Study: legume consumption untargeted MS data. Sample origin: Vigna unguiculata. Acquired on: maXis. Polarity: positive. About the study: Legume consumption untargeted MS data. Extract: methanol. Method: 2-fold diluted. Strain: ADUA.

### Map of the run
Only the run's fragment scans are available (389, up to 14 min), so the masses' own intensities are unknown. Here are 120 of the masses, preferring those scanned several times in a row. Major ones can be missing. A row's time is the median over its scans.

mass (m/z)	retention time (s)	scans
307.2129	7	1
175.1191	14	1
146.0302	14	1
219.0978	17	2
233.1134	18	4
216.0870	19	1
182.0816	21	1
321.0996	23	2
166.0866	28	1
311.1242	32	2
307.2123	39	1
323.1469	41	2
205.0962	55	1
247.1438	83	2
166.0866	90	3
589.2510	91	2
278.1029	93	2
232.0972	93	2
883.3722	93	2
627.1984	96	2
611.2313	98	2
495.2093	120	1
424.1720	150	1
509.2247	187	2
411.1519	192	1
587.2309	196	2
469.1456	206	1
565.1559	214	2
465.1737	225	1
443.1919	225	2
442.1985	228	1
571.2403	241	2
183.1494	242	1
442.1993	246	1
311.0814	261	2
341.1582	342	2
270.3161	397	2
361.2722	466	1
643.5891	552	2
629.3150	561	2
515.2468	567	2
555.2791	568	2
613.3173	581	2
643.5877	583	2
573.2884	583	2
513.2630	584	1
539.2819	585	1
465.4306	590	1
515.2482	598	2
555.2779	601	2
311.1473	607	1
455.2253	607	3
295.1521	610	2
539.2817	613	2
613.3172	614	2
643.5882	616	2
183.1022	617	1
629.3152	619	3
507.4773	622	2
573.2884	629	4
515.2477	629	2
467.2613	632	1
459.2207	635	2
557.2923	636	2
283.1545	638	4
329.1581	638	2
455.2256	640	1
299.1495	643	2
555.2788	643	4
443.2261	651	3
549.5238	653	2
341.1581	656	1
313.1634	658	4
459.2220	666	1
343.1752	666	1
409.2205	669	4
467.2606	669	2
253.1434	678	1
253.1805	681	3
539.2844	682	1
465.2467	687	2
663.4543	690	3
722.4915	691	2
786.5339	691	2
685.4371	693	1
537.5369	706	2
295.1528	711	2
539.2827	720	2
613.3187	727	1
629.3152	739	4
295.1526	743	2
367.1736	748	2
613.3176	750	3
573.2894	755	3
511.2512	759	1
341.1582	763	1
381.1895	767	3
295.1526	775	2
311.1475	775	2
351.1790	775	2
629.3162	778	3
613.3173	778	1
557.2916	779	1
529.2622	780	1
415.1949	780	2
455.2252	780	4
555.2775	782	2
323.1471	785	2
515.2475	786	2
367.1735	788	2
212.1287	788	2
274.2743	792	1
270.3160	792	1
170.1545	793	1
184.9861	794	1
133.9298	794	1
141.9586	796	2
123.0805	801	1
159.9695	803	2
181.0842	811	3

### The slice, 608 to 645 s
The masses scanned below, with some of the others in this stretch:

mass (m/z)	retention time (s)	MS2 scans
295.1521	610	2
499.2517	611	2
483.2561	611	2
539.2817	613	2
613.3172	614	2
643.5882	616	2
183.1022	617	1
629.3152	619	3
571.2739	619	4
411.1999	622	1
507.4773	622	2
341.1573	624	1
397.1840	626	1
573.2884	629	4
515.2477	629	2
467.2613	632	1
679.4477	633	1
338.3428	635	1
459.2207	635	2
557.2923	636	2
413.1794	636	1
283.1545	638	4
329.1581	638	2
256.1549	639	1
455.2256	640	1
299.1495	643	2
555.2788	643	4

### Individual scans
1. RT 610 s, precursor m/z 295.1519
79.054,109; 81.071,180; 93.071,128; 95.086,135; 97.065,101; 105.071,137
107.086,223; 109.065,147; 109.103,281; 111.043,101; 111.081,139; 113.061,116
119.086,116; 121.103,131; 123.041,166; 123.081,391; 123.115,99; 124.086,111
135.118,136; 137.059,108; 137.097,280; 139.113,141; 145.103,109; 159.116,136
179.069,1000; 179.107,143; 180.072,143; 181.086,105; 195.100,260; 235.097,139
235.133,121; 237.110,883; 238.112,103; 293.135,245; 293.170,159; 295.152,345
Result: Tentative composition C16H23O5+. This spectrum alone may not be enough to confirm it.
Peaks: 235.097 C13H15O4+; 159.116 C12H15+; 145.103 C11H13+; 139.113 C9H15O+; 135.118 C10H15+; 119.086 C9H11+; 113.061 C6H9O2+; 111.081 C7H11O+; 111.043 C6H7O2+; 109.103 C8H13+; 109.065 C7H9O+; 107.086 C8H11+; 105.071 C8H9+; 97.065 C6H9O+; 95.086 C7H11+; 93.071 C7H9+; 81.071 C6H9+; 79.054 C6H7+

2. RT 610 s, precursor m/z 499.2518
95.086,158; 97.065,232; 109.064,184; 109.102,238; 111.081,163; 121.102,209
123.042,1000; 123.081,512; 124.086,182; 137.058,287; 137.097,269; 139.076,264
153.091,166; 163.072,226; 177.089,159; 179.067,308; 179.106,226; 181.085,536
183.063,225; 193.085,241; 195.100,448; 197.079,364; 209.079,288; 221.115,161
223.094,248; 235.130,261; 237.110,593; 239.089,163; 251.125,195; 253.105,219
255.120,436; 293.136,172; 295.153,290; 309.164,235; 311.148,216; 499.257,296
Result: Low-mass fragments fit 109.102 C8H13+, 95.086 C7H11+.

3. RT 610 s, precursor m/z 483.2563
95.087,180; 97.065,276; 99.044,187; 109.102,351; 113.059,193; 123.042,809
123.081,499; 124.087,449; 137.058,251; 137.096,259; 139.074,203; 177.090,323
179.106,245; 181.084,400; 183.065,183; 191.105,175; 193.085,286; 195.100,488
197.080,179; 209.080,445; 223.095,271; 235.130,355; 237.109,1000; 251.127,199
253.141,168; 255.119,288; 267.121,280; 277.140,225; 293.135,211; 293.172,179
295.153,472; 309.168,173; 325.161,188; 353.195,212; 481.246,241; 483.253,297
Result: Low-mass fragments fit 109.102 C8H13+, 95.087 C7H11+.

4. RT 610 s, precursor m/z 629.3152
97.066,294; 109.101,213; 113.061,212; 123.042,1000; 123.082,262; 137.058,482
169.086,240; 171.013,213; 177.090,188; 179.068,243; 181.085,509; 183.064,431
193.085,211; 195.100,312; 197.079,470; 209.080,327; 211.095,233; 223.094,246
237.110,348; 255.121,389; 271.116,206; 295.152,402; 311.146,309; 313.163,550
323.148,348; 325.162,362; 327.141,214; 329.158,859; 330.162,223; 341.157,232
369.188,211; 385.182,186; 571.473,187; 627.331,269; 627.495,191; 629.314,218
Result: Low-mass fragments fit 97.066 C6H9O+. Tentative formulas, best first: C29H50NaO13+, score 0.11.

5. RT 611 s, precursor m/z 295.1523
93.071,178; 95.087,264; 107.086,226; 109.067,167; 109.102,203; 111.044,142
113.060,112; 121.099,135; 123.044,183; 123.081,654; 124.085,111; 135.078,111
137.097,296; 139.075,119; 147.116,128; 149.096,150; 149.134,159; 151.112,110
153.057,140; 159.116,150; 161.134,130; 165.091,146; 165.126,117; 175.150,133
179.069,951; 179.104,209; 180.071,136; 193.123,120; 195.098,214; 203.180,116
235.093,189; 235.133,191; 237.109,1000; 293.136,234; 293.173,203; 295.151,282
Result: Tentative composition C16H23O5+. This spectrum alone may not be enough to confirm it.
Peaks: 193.123 C12H17O2+; 175.150 C13H19+; 165.091 C10H13O2+; 161.134 C12H17+; 153.057 C8H9O3+; 151.112 C10H15O+; 149.134 C11H17+; 149.096 C10H13O+; 139.075 C8H11O2+; 113.060 C6H9O2+; 111.044 C6H7O2+; 109.102 C8H13+; 109.067 C7H9O+; 107.086 C8H11+; 95.087 C7H11+; 93.071 C7H9+

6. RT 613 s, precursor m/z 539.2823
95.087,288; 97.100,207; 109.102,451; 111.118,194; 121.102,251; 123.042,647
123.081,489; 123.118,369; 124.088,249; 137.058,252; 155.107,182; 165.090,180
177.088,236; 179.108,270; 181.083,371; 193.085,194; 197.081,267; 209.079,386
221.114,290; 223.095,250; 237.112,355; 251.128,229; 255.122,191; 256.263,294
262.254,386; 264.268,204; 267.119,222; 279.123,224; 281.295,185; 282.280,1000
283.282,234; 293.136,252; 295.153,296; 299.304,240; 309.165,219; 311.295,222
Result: Low-mass fragments fit 123.118 C9H15+, 111.118 C8H15+, 109.102 C8H13+, 95.087 C7H11+.

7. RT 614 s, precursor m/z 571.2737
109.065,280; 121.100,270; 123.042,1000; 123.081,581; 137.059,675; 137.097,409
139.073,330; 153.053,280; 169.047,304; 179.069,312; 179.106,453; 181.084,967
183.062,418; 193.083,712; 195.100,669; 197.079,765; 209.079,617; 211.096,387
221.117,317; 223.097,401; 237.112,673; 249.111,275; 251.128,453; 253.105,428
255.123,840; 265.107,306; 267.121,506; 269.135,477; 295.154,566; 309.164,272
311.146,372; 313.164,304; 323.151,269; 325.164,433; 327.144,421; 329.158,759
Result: Tentative formulas, best first: C26H44NaO12+, score 0.13.

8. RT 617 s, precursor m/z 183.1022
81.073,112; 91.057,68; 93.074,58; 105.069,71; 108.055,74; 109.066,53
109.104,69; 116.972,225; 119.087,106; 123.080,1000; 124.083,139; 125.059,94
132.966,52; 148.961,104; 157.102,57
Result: Tentative composition C10H15O3+. This spectrum alone may not be enough to confirm it.
Peaks: 119.087 C9H11+; 109.066 C7H9O+; 105.069 C8H9+

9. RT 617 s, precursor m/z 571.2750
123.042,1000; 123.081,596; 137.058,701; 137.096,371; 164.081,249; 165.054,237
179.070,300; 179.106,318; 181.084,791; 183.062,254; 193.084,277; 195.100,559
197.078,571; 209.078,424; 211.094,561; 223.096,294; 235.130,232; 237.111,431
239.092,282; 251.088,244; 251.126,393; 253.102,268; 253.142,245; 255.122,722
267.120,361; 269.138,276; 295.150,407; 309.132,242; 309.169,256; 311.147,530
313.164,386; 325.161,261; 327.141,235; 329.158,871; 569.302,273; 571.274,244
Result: Tentative formulas, best first: C26H44NaO12+, score 0.14.

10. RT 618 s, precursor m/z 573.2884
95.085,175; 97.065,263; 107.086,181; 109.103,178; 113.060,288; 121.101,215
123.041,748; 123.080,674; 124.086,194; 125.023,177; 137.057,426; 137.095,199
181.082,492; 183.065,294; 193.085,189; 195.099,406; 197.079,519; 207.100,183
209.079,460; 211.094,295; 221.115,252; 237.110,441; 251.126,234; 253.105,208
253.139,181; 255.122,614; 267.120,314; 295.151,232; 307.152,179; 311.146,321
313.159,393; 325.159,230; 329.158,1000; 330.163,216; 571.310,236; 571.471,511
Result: Low-mass fragments fit 109.103 C8H13+, 107.086 C8H11+.

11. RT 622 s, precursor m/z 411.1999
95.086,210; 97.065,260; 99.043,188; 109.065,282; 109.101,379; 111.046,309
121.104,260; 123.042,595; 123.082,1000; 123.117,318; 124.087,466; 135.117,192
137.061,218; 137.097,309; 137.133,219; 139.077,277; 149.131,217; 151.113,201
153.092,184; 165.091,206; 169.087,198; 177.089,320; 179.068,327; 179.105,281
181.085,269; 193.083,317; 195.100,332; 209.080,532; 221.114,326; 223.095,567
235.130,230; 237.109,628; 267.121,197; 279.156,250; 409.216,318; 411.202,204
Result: Neutral losses: C5H8O4 to 279.156. Low-mass fragments fit 111.046 C6H7O2+, 95.086 C7H11+.

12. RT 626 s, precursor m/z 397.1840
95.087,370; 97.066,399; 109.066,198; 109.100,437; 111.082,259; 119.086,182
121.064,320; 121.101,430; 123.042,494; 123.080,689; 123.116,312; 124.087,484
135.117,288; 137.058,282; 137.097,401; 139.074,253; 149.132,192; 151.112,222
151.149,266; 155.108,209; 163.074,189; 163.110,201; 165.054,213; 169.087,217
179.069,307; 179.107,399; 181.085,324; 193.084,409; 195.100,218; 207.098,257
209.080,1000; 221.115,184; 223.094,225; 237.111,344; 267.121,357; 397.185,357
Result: Low-mass fragments fit 151.149 C11H19+, 111.082 C7H11O+, 97.066 C6H9O+, 95.087 C7H11+. Tentative formulas, best first: C18H30NaO8+, score 0.17.

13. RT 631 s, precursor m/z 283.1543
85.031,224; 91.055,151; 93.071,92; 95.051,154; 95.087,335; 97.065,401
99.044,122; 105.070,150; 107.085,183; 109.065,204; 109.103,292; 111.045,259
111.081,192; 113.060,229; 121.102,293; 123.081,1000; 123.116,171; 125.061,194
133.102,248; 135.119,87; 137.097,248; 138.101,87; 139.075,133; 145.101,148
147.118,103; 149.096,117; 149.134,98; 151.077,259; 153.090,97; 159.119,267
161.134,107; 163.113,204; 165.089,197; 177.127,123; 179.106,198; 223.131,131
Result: C15H23O5+; most likely C15H22O5 as [M+H]+. No structure assigned.
Chance of each structure for C15H22O5 [M+H]+: artemisinin, CC1CCC2C(C)C(=O)OC3OC4(C)CCC1C32OO4 0.14; CC1CCC23OOC(C)(O2)C2OC3(C1)C(C)C(=O)C2C 0.06; CC12CC3OC4CCC(=O)OC4CC3OC1CCCO2 0.03; not listed 0.77
Peaks: 163.113 C11H15O+; 161.134 C12H17+; 159.119 C12H15+; 151.077 C9H11O2+; 149.134 C11H17+; 149.096 C10H13O+; 147.118 C11H15+; 145.101 C11H13+; 139.075 C8H11O2+; 135.119 C10H15+; 133.102 C10H13+; 125.061 C7H9O2+; 123.116 C9H15+; 113.060 C6H9O2+; 111.081 C7H11O+; 111.045 C6H7O2+; 109.103 C8H13+; 109.065 C7H9O+; 107.085 C8H11+; 105.070 C8H9+; 99.044 C5H7O2+; 97.065 C6H9O+; 95.087 C7H11+; 95.051 C6H7O+; 93.071 C7H9+; 91.055 C7H7+

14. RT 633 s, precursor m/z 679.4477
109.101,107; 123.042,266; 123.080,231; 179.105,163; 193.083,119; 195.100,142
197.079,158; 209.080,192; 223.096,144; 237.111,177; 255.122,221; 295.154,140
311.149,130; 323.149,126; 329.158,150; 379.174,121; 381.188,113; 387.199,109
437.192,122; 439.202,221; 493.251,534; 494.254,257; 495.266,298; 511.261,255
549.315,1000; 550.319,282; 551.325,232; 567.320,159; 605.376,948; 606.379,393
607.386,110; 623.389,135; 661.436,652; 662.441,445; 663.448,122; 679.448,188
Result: Neutral losses: H2O to 661.436, C4H8 to 623.389.

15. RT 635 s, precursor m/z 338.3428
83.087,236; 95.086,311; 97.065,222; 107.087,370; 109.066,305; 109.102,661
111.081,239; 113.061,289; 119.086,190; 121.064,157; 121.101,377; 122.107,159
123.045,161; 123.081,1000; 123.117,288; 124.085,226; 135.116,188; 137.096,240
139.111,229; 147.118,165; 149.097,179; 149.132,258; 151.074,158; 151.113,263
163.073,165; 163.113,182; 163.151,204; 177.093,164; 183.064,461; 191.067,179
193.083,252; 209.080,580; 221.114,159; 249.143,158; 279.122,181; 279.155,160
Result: Low-mass fragments fit 113.061 C6H9O2+, 109.102 C8H13+, 109.066 C7H9O+, 107.087 C8H11+, 83.087 C6H11+.

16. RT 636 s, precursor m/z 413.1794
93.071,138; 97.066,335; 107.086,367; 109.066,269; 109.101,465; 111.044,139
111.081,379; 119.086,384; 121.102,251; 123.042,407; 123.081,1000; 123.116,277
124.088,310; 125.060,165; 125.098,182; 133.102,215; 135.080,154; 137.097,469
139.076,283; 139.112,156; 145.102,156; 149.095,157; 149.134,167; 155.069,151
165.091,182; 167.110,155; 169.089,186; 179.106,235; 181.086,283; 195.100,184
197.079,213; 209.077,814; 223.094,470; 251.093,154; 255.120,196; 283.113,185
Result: Low-mass fragments fit 149.134 C11H17+, 145.102 C11H13+, 133.102 C10H13+, 119.086 C9H11+, 93.071 C7H9+.

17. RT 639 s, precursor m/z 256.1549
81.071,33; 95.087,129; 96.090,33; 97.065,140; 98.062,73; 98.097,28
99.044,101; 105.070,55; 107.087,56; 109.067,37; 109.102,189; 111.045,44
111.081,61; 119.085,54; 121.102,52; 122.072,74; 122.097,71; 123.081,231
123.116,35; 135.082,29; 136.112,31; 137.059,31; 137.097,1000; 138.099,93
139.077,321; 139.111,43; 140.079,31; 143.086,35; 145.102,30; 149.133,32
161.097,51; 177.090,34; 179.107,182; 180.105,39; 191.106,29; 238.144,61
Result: Composition C13H22NO4+; not identified further.
Peaks: 238.144 C13H20NO3+; 161.097 C11H13O+; 139.077 C8H11O2+; 122.097 C8H12N+; 119.085 C9H11+; 111.081 C7H11O+; 111.045 C6H7O2+; 109.102 C8H13+; 107.087 C8H11+; 105.070 C8H9+; 99.044 C5H7O2+; 98.062 C5H8NO+; 97.065 C6H9O+; 95.087 C7H11+

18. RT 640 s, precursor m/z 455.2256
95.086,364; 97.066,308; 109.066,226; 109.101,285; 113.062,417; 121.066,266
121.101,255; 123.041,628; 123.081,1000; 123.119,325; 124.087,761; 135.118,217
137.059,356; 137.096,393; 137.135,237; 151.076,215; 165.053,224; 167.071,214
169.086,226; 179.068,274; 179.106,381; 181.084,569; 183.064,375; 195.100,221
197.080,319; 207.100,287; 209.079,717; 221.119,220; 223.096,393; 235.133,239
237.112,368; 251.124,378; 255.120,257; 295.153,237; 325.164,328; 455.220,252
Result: Low-mass fragments fit 137.135 C10H17+, 135.118 C10H15+, 123.119 C9H15+, 113.062 C6H9O2+, 109.066 C7H9O+, 95.086 C7H11+.

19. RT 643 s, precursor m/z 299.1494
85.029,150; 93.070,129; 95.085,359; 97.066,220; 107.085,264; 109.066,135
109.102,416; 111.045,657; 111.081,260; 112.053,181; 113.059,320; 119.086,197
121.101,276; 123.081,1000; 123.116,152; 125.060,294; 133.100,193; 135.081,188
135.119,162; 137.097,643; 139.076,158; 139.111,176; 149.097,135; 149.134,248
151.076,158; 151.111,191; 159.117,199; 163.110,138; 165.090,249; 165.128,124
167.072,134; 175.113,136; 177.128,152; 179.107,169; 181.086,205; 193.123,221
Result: Tentative composition C15H23O6+.
Peaks: 193.123 C12H17O2+; 177.128 C12H17O+; 175.113 C12H15O+; 167.072 C9H11O3+; 165.128 C11H17O+; 159.117 C12H15+; 151.076 C9H11O2+; 149.134 C11H17+; 149.097 C10H13O+; 139.111 C9H15O+; 139.076 C8H11O2+; 135.119 C10H15+; 135.081 C9H11O+; 125.060 C7H9O2+; 119.086 C9H11+; 113.059 C6H9O2+; 111.081 C7H11O+; 111.045 C6H7O2+; 109.102 C8H13+; 109.066 C7H9O+; 107.085 C8H11+; 97.066 C6H9O+; 95.085 C7H11+; 93.070 C7H9+; 85.029 C4H5O2+

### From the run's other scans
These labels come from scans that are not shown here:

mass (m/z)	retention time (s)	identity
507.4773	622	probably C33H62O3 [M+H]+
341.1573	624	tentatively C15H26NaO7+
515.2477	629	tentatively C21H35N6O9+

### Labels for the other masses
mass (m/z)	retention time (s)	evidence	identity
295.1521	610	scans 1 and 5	tentatively C16H23O5+
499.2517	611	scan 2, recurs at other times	unknown (perhaps background, or a peak's tail)
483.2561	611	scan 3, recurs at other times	unknown (perhaps background, or a peak's tail)
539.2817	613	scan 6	unknown
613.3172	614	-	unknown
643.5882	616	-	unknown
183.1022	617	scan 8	tentatively C10H15O3+
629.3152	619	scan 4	unknown
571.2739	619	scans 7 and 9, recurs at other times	unknown (perhaps background, or a peak's tail)
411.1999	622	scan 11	unknown
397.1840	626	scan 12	unknown
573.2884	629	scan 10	unknown
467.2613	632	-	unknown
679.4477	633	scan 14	unknown
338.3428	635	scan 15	unknown
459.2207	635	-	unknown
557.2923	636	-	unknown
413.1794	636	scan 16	unknown
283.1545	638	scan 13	probably C15H22O5 [M+H]+
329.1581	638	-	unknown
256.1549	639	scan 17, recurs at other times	C13H22NO4+ (perhaps background, or a peak's tail)
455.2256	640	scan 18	unknown
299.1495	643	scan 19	tentatively C15H23O6+
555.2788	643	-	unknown